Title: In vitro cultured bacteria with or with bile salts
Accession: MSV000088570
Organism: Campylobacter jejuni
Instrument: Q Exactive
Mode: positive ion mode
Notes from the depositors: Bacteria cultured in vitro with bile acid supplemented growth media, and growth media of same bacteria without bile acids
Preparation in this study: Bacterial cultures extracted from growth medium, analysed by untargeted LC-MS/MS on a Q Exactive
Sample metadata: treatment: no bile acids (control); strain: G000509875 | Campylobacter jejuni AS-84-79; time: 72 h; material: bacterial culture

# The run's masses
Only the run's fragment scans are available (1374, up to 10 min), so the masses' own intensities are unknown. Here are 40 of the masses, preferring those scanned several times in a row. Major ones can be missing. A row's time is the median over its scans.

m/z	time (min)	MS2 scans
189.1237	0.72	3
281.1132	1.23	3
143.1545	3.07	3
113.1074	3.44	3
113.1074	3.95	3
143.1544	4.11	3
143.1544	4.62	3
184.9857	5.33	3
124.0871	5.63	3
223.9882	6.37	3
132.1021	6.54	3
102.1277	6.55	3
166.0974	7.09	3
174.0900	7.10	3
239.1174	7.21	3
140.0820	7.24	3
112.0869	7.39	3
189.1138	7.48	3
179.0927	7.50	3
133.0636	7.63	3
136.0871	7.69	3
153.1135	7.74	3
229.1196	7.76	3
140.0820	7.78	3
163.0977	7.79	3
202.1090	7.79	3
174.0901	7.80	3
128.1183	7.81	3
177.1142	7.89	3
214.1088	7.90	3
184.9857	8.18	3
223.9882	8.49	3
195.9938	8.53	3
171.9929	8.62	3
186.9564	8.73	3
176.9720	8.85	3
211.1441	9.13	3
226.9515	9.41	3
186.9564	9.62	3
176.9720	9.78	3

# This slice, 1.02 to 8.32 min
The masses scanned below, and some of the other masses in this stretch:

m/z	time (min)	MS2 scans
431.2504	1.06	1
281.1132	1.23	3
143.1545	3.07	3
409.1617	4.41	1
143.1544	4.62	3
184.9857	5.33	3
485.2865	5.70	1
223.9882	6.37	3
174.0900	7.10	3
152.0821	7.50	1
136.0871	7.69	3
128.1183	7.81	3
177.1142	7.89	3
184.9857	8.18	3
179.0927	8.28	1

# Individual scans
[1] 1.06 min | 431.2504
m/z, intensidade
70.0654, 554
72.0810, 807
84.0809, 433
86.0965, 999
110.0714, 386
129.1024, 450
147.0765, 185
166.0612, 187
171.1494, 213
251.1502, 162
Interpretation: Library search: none. Formula candidates: C19H35N4O7+ 0.29. By mass alone: 171.1494 C9H19N2O+, 147.0765 C5H11N2O3+, 129.1024 C6H13N2O+, 110.0714 C5H8N3+, 86.0965 C5H12N+, 84.0809 C5H10N+, 72.0810 C4H10N+, 70.0654 C4H8N+. Possible markers: 110.0714 (histidine immonium), 86.0965 (leucine or isoleucine immonium), 84.0809 (lysine or pipecolate immonium).

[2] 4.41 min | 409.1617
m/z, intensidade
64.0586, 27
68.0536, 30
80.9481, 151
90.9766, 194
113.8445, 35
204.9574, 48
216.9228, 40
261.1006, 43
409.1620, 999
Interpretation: Ion formula probably C22H26NaO6+. This ion alone may not settle the call.

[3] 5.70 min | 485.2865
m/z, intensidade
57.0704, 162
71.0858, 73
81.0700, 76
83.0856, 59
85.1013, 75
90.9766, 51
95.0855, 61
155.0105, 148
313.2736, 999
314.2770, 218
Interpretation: A weak lead: LPG 16:0, C22H45O9P, [M+H]+. Confidence 0.64.
Peaks: m/z 313.2736 C19H37O3+ loss of C3H9O6P; m/z 155.0105 C3H8O5P+; m/z 95.0855 C7H11+; m/z 85.1013 C6H13+; m/z 83.0856 C6H11+; m/z 81.0700 C6H9+; m/z 71.0858 C5H11+; m/z 57.0704 C4H9+

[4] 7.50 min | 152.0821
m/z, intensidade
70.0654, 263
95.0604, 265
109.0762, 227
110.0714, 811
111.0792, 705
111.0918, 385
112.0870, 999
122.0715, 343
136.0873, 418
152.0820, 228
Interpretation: Ion C7H10N3O+, likely [M+H]+ of C7H9N3O; structure open. Confidence 0.80.
Peaks: m/z 152.0820 precursor; m/z 122.0715 C6H8N3+ loss of CH2O; m/z 110.0714 C5H8N3+ loss of C2H2O; m/z 109.0762 C6H9N2+ loss of HNCO; m/z 95.0604 C5H7N2+ loss of C2H3NO; m/z 70.0654 C4H8N+ loss of C3H2N2O

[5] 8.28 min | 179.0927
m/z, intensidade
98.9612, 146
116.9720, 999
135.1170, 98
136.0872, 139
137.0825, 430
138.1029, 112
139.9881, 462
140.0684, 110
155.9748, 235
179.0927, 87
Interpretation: Composition C8H11N4O+; not identified further. A better scan would help confirm this. Much of the strong signal is not assigned to this ion.

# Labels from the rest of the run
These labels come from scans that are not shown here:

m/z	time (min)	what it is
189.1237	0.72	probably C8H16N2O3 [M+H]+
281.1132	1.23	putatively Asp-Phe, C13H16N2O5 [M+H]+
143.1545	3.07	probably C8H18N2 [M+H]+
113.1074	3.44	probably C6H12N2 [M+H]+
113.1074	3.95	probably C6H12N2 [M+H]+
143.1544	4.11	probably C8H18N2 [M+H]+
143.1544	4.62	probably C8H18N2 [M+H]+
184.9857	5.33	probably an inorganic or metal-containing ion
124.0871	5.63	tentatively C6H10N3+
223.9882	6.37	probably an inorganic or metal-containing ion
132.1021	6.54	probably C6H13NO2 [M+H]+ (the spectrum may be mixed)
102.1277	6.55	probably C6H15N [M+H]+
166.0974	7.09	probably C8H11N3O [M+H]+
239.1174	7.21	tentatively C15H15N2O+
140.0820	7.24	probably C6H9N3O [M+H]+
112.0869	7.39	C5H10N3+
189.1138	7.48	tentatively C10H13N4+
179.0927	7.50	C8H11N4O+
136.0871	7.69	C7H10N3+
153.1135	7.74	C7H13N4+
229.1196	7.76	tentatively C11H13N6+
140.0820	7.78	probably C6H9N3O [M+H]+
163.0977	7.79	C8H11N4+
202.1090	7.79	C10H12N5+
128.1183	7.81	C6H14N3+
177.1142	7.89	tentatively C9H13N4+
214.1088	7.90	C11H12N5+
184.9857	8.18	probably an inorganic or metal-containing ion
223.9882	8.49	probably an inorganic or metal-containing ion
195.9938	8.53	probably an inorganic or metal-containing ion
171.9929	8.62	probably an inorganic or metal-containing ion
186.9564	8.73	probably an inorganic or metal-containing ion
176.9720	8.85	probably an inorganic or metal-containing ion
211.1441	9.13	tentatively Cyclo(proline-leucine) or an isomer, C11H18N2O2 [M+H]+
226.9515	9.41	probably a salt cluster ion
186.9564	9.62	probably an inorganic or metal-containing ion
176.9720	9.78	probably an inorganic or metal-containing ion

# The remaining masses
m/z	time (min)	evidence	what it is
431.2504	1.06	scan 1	not assigned
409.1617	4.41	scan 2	tentatively C22H26NaO6+
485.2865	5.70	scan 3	tentatively LPG 16:0, C22H45O9P [M+H]+
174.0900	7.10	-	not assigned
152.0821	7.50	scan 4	probably C7H9N3O [M+H]+
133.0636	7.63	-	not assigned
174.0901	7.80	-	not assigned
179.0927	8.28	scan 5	probably C8H11N4O+ (the spectrum may be mixed)